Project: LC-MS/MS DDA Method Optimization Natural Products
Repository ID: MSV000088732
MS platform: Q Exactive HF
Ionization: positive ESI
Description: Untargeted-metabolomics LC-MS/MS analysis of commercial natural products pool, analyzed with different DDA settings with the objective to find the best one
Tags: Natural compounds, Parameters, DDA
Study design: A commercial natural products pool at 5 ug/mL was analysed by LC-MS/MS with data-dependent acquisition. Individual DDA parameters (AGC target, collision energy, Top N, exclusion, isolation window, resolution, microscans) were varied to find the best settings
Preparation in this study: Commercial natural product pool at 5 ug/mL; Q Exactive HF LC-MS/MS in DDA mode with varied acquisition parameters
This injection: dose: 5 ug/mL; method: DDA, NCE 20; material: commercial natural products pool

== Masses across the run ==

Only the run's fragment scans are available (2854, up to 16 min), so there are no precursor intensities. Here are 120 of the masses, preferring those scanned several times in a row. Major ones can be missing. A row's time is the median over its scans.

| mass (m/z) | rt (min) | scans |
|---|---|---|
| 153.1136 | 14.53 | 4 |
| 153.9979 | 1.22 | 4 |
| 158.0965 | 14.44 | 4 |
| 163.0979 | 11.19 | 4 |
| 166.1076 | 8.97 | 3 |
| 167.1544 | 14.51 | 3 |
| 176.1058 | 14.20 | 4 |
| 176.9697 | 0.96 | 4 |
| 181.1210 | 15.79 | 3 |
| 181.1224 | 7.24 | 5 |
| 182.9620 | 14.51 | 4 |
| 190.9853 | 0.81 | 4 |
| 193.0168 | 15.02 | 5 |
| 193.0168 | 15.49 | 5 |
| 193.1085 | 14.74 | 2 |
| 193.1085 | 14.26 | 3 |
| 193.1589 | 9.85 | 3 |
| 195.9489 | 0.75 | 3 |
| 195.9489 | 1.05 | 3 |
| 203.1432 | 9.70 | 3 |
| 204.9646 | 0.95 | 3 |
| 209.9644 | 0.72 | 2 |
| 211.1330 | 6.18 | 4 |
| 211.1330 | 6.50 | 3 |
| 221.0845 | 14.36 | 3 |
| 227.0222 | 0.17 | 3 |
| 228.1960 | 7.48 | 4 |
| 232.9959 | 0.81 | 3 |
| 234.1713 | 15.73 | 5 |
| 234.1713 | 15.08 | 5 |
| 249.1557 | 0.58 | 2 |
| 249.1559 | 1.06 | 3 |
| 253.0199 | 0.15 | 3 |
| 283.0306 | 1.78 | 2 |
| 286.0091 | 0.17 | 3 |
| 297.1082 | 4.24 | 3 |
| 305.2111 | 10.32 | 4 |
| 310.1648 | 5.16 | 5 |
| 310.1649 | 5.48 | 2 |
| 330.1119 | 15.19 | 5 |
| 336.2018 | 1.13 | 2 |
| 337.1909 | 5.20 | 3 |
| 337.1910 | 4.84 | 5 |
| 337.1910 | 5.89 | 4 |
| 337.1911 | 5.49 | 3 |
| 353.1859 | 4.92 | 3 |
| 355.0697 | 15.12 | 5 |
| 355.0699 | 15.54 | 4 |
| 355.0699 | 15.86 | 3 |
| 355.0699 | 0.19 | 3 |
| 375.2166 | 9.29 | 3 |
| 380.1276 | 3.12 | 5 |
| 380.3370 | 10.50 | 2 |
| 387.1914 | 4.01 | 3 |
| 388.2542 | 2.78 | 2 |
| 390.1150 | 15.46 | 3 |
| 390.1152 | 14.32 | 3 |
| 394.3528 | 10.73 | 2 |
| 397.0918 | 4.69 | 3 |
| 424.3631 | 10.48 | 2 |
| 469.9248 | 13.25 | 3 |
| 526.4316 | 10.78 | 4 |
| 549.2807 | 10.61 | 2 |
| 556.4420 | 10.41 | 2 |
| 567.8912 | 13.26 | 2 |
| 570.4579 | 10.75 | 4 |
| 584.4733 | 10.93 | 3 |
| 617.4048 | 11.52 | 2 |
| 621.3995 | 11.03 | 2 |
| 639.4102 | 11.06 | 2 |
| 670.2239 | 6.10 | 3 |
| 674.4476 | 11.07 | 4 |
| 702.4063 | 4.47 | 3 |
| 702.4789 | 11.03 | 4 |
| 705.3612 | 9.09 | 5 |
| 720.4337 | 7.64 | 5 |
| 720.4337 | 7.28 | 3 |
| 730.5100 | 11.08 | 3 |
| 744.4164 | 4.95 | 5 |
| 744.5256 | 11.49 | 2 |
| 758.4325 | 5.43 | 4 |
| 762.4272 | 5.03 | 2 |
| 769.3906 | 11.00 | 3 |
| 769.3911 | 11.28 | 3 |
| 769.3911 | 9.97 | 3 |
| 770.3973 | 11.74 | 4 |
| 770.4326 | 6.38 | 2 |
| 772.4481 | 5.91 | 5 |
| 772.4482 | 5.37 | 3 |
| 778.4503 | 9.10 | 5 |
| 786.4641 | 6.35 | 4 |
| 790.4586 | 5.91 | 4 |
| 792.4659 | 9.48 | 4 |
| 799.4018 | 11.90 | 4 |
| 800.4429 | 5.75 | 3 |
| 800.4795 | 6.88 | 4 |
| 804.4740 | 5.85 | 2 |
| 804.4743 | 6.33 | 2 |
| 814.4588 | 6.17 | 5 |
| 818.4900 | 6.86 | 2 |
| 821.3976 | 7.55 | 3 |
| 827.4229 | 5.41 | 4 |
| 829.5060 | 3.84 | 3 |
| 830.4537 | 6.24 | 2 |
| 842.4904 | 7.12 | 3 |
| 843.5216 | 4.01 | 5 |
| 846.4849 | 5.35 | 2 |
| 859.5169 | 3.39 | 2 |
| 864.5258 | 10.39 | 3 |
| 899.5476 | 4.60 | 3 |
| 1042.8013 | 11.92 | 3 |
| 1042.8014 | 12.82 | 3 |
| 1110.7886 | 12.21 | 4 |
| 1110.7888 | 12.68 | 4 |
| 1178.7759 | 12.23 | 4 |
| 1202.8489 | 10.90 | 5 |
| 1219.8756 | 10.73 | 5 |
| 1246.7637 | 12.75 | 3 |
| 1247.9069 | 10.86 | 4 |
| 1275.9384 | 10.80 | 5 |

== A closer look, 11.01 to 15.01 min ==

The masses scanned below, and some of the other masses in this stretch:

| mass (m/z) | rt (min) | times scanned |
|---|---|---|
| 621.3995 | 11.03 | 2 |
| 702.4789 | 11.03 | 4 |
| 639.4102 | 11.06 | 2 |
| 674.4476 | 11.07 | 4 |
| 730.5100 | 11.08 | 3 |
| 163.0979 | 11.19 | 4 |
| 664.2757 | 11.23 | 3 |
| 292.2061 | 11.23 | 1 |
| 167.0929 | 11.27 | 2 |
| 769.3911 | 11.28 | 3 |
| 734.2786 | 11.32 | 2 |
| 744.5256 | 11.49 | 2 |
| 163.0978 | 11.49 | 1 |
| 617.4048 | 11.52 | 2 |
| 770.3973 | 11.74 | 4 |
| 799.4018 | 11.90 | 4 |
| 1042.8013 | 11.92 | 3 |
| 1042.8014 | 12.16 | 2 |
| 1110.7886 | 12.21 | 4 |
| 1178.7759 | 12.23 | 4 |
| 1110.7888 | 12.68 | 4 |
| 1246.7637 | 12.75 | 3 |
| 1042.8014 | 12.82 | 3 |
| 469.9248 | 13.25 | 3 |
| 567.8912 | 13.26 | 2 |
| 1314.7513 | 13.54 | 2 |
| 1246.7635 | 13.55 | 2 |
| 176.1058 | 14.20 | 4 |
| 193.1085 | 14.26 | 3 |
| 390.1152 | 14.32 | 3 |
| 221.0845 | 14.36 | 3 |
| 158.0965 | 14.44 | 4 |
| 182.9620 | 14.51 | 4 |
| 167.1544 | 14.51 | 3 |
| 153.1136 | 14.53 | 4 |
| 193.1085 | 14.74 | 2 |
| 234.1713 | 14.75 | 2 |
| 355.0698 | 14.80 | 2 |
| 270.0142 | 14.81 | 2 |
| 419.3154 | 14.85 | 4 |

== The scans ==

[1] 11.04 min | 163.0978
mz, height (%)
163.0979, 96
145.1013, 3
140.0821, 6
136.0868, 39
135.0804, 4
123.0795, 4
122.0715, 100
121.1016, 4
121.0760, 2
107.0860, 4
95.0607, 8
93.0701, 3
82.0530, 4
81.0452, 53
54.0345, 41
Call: Ion formula C8H11N4+; adduct and structure open. Estimated probability 1.00.
Peak assignments:
  m/z 163.0979 C8H11N4+ (precursor)
  m/z 136.0868 C7H10N3+ (HCN lost)
  m/z 122.0715 C6H8N3+ (C2H3N lost)
  m/z 95.0607 C5H7N2+ (C3H4N2 lost)
  m/z 81.0452 C4H5N2+ (C4H6N2 lost)
  m/z 54.0345 C3H4N+

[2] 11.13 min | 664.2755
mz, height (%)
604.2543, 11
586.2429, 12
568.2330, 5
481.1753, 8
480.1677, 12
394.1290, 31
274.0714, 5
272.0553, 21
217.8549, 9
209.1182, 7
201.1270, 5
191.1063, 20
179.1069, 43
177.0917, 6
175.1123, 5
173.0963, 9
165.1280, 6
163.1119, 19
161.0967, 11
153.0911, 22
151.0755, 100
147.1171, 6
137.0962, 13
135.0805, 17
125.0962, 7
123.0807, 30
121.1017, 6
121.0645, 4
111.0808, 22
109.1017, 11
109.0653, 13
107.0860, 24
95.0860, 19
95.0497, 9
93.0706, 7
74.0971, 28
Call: Ion formula C36H42NO11+; adduct and structure open. Estimated probability 0.91.
Peak assignments:
  m/z 604.2543 C34H38NO9+ (C2H4O2 lost)
  m/z 586.2429 C34H36NO8+ (C2H6O3 lost)
  m/z 568.2330 C34H34NO7+
  m/z 394.1290 C22H20NO6+
  m/z 274.0714 C14H12NO5+
  m/z 272.0553 C14H10NO5+
  m/z 209.1182 C12H17O3+
  m/z 201.1270 C14H17O+
  m/z 191.1063 C12H15O2+
  m/z 179.1069 C11H15O2+
  m/z 177.0917 C11H13O2+
  m/z 175.1123 C12H15O+
  m/z 173.0963 C12H13O+
  m/z 165.1280 C11H17O+
  m/z 163.1119 C11H15O+
  m/z 161.0967 C11H13O+
  m/z 153.0911 C9H13O2+
  m/z 151.0755 C9H11O2+
  m/z 147.1171 C11H15+
  m/z 137.0962 C9H13O+
  m/z 135.0805 C9H11O+
  m/z 125.0962 C8H13O+
  m/z 123.0807 C8H11O+
  m/z 121.1017 C9H13+
  m/z 121.0645 C8H9O+
  m/z 111.0808 C7H11O+
  m/z 109.1017 C8H13+
  m/z 109.0653 C7H9O+
  m/z 107.0860 C8H11+
  m/z 95.0860 C7H11+
  m/z 95.0497 C6H7O+
  m/z 93.0706 C7H9+
  m/z 74.0971 C4H12N+

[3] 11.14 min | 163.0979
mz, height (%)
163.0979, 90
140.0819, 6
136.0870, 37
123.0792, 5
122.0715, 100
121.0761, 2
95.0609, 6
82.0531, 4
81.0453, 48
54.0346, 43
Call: Ion formula C8H11N4+; adduct and structure open. Estimated probability 1.00.
Peak assignments:
  m/z 163.0979 C8H11N4+ (precursor)
  m/z 136.0870 C7H10N3+ (HCN lost)
  m/z 122.0715 C6H8N3+ (C2H3N lost)
  m/z 95.0609 C5H7N2+ (C3H4N2 lost)
  m/z 81.0453 C4H5N2+ (C4H6N2 lost)
  m/z 54.0346 C3H4N+

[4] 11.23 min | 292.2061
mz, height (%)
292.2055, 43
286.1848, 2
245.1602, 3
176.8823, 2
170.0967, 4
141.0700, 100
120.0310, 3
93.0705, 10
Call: Ion formula C21H26N+; adduct and structure open. Estimated probability 1.00. Likely class: Naphthalenes.
Peak assignments:
  m/z 292.2055 C21H26N+ (precursor)
  m/z 170.0967 C12H12N+
  m/z 141.0700 C11H9+
  m/z 93.0705 C7H9+

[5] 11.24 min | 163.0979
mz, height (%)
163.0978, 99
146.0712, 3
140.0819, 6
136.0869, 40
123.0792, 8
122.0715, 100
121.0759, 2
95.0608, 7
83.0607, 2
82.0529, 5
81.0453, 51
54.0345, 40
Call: Ion formula C8H11N4+; adduct and structure open. Estimated probability 1.00.
Peak assignments:
  m/z 163.0978 C8H11N4+ (precursor)
  m/z 136.0869 C7H10N3+ (HCN lost)
  m/z 122.0715 C6H8N3+ (C2H3N lost)
  m/z 95.0608 C5H7N2+ (C3H4N2 lost)
  m/z 81.0453 C4H5N2+ (C4H6N2 lost)
  m/z 54.0345 C3H4N+

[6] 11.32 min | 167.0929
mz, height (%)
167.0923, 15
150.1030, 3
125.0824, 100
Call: Likely formula C7H10N4O ([M+H]+, ion C7H11N4O+). Estimated probability 0.94. Likely class: Organonitrogen compounds.
Peak assignments:
  m/z 167.0923 C7H11N4O+ (precursor)
  m/z 125.0824 C5H9N4+ (C2H2O lost)
Possible structures for C7H10N4O [M+H]+ (probability):
  CC(=O)Nc1nc(C)nc(C)n1 (in silico) (0.06)
  CC(=O)Nc1nnc(C)c(C)n1 (in silico) (0.05)
  N-[6-(methylamino)pyrimidin-4-yl]acetamide, CNc1cc(NC(C)=O)ncn1 (0.04)
  other (0.85)

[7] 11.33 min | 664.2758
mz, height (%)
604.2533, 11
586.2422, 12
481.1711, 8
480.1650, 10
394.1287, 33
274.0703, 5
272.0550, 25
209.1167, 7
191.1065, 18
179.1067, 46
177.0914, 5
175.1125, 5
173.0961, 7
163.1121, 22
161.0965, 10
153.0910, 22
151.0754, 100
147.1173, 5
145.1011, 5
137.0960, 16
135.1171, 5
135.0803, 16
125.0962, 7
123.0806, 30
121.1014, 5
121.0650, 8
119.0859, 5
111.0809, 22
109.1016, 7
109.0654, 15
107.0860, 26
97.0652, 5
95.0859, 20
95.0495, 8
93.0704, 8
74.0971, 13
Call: Ion formula C36H42NO11+; adduct and structure open. Estimated probability 0.91.
Peak assignments:
  m/z 604.2533 C34H38NO9+ (C2H4O2 lost)
  m/z 586.2422 C34H36NO8+ (C2H6O3 lost)
  m/z 481.1711 C23H29O11+
  m/z 480.1650 C26H26NO8+
  m/z 394.1287 C22H20NO6+
  m/z 274.0703 C14H12NO5+
  m/z 272.0550 C14H10NO5+
  m/z 209.1167 C12H17O3+
  m/z 191.1065 C12H15O2+
  m/z 179.1067 C11H15O2+
  m/z 177.0914 C11H13O2+
  m/z 175.1125 C12H15O+
  m/z 173.0961 C12H13O+
  m/z 163.1121 C11H15O+
  m/z 161.0965 C11H13O+
  m/z 153.0910 C9H13O2+
  m/z 151.0754 C9H11O2+
  m/z 147.1173 C11H15+
  m/z 145.1011 C11H13+
  m/z 137.0960 C9H13O+
  m/z 135.1171 C10H15+
  m/z 135.0803 C9H11O+
  m/z 125.0962 C8H13O+
  m/z 123.0806 C8H11O+
  m/z 121.1014 C9H13+
  m/z 121.0650 C8H9O+
  m/z 119.0859 C9H11+
  m/z 111.0809 C7H11O+
  m/z 109.1016 C8H13+
  m/z 109.0654 C7H9O+
  m/z 107.0860 C8H11+
  m/z 97.0652 C6H9O+
  m/z 95.0859 C7H11+
  m/z 95.0495 C6H7O+
  m/z 93.0704 C7H9+
  m/z 74.0971 C4H12N+

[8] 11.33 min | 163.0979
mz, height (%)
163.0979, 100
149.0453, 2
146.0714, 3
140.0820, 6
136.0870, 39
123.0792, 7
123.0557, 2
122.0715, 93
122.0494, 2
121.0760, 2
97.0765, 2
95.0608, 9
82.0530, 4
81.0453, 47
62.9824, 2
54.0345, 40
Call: Ion formula C8H11N4+; adduct and structure open. Estimated probability 1.00.
Peak assignments:
  m/z 163.0979 C8H11N4+ (precursor)
  m/z 136.0870 C7H10N3+ (HCN lost)
  m/z 122.0715 C6H8N3+ (C2H3N lost)
  m/z 95.0608 C5H7N2+ (C3H4N2 lost)
  m/z 81.0453 C4H5N2+ (C4H6N2 lost)
  m/z 54.0345 C3H4N+

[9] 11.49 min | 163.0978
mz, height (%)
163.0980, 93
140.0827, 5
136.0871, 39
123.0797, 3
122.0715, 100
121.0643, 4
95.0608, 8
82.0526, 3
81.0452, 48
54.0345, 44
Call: Ion formula C8H11N4+; adduct and structure open. Estimated probability 1.00.
Peak assignments:
  m/z 163.0980 C8H11N4+ (precursor)
  m/z 136.0871 C7H10N3+ (HCN lost)
  m/z 122.0715 C6H8N3+ (C2H3N lost)
  m/z 95.0608 C5H7N2+ (C3H4N2 lost)
  m/z 81.0452 C4H5N2+ (C4H6N2 lost)
  m/z 54.0345 C3H4N+

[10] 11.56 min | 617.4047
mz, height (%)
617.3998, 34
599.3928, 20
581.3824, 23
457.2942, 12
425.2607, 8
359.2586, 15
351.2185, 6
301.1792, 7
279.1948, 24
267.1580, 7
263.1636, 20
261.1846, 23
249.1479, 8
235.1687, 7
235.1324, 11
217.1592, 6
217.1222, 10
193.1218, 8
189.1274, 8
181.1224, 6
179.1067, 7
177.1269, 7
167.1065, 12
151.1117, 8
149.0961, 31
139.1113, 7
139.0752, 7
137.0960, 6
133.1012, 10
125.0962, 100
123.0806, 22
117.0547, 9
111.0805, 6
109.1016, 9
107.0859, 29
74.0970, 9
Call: Ion formula C36H57O8+; adduct and structure open. Estimated probability 0.98.
Peak assignments:
  m/z 617.3998 C36H57O8+ (precursor)
  m/z 581.3824 C36H53O6+ (2 H2O lost)
  m/z 457.2942 C28H41O5+
  m/z 359.2586 C23H35O3+
  m/z 301.1792 C19H25O3+
  m/z 279.1948 C17H27O3+
  m/z 263.1636 C16H23O3+
  m/z 261.1846 C17H25O2+
  m/z 249.1479 C15H21O3+
  m/z 235.1687 C15H23O2+
  m/z 235.1324 C14H19O3+
  m/z 217.1592 C15H21O+
  m/z 217.1222 C14H17O2+
  m/z 193.1218 C12H17O2+
  m/z 189.1274 C13H17O+
  m/z 181.1224 C11H17O2+
  m/z 179.1067 C11H15O2+
  m/z 177.1269 C12H17O+
  m/z 167.1065 C10H15O2+
  m/z 151.1117 C10H15O+
  m/z 149.0961 C10H13O+
  m/z 139.1113 C9H15O+
  m/z 139.0752 C8H11O2+
  m/z 137.0960 C9H13O+
  m/z 133.1012 C10H13+
  m/z 125.0962 C8H13O+
  m/z 123.0806 C8H11O+
  m/z 117.0547 C5H9O3+
  m/z 111.0805 C7H11O+
  m/z 109.1016 C8H13+
  m/z 107.0859 C8H11+

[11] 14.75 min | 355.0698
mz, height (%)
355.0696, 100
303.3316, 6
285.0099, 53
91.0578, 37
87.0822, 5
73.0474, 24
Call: Likely siloxane background ion. Estimated probability 0.95.

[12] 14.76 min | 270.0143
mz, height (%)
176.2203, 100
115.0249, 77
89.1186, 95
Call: Likely siloxane background ion. A better scan would help confirm this. Estimated probability 0.93.

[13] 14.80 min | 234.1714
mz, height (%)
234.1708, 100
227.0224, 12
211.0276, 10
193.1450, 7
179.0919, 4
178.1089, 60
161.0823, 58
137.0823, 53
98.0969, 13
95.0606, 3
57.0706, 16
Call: Likely formula C12H19N5 ([M+H]+, ion C12H20N5+). Estimated probability 0.74.
Peak assignments:
  m/z 234.1708 C12H20N5+ (precursor)
  m/z 193.1450 C10H17N4+ (C2H3N lost)
  m/z 178.1089 C8H12N5+ (C4H8 lost)
  m/z 161.0823 C8H9N4+ (C4H11N lost)
  m/z 137.0823 C6H9N4+ (C6H11N lost)
  m/z 98.0969 C6H12N+
  m/z 95.0606 C5H7N2+
  m/z 57.0706 C4H9+

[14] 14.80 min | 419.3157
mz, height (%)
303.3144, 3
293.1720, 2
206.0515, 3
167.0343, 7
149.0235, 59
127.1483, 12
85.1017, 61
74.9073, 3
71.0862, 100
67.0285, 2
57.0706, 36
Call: Likely formula C26H42O4 ([M+H]+, ion C26H43O4+). Estimated probability 0.97.
Peak assignments:
  m/z 167.0343 C8H7O4+
  m/z 149.0235 C8H5O3+
  m/z 127.1483 C9H19+
  m/z 85.1017 C6H13+
  m/z 71.0862 C5H11+
  m/z 57.0706 C4H9+

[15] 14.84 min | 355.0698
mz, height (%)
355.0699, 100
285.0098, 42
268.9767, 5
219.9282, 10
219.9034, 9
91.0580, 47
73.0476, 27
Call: Likely siloxane background ion. Estimated probability 0.95.

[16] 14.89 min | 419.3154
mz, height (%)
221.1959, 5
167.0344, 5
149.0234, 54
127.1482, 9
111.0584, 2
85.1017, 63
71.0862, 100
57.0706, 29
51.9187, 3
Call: Likely formula C26H42O4 ([M+H]+, ion C26H43O4+). Estimated probability 0.97. Likely class: Benzene and substituted derivatives.
Peak assignments:
  m/z 167.0344 C8H7O4+
  m/z 149.0234 C8H5O3+
  m/z 127.1482 C9H19+
  m/z 85.1017 C6H13+
  m/z 71.0862 C5H11+
  m/z 57.0706 C4H9+

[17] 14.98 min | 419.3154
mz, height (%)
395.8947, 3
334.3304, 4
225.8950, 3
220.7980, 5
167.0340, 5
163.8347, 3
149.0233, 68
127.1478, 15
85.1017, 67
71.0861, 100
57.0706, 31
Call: Likely formula C26H42O4 ([M+H]+, ion C26H43O4+). Estimated probability 0.97. Likely class: Benzene and substituted derivatives.
Peak assignments:
  m/z 167.0340 C8H7O4+
  m/z 149.0233 C8H5O3+
  m/z 127.1478 C9H19+
  m/z 85.1017 C6H13+
  m/z 71.0861 C5H11+
  m/z 57.0706 C4H9+

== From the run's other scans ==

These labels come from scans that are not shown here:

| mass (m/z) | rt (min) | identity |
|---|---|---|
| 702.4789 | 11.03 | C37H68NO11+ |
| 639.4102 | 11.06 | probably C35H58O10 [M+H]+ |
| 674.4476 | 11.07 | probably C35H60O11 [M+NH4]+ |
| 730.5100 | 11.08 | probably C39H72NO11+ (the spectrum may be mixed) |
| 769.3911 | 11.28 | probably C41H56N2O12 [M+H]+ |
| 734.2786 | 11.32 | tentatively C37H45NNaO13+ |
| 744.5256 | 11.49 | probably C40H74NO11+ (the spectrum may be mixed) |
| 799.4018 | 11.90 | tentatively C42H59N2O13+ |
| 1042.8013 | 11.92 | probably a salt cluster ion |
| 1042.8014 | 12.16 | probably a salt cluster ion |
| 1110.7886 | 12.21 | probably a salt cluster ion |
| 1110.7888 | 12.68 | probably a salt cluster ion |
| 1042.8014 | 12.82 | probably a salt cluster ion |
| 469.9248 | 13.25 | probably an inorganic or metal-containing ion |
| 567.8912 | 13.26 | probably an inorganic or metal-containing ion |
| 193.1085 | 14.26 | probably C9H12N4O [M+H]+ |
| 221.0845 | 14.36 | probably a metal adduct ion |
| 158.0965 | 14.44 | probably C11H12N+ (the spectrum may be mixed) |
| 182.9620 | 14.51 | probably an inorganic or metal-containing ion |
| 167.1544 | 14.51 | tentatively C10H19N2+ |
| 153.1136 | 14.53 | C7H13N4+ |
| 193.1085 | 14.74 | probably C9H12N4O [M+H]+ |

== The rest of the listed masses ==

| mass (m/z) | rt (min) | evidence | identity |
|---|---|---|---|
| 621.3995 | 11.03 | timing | probably [M+H-H2O]+ of the molecule that gives 639.4102 (C35H58O10) |
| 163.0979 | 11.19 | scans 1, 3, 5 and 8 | C8H11N4+ |
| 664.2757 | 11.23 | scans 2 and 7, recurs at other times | C36H42NO11+ (perhaps background, or a peak's tail) |
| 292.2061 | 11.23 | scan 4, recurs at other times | C21H26N+ (perhaps background, or a peak's tail) |
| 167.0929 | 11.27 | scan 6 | probably C7H10N4O [M+H]+ |
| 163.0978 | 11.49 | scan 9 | C8H11N4+ |
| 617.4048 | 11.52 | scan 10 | C36H57O8+ |
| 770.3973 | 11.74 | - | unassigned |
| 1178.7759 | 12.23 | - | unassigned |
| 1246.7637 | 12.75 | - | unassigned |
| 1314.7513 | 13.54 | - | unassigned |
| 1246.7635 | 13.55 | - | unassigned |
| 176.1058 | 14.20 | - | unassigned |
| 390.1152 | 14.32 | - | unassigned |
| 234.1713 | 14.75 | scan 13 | probably C12H19N5 [M+H]+ |
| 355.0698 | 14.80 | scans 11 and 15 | probably a siloxane background ion |
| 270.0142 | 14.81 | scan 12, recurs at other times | probably a siloxane background ion (perhaps background, or a peak's tail) |
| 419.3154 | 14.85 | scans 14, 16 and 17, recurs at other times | probably C26H42O4 [M+H]+ (perhaps background, or a peak's tail) |

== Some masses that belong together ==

- At 11.06 min, 2 masses probably come from one molecule, C35H58O10: 639.4102 [M+H]+ and 621.3995 [M+H-H2O]+.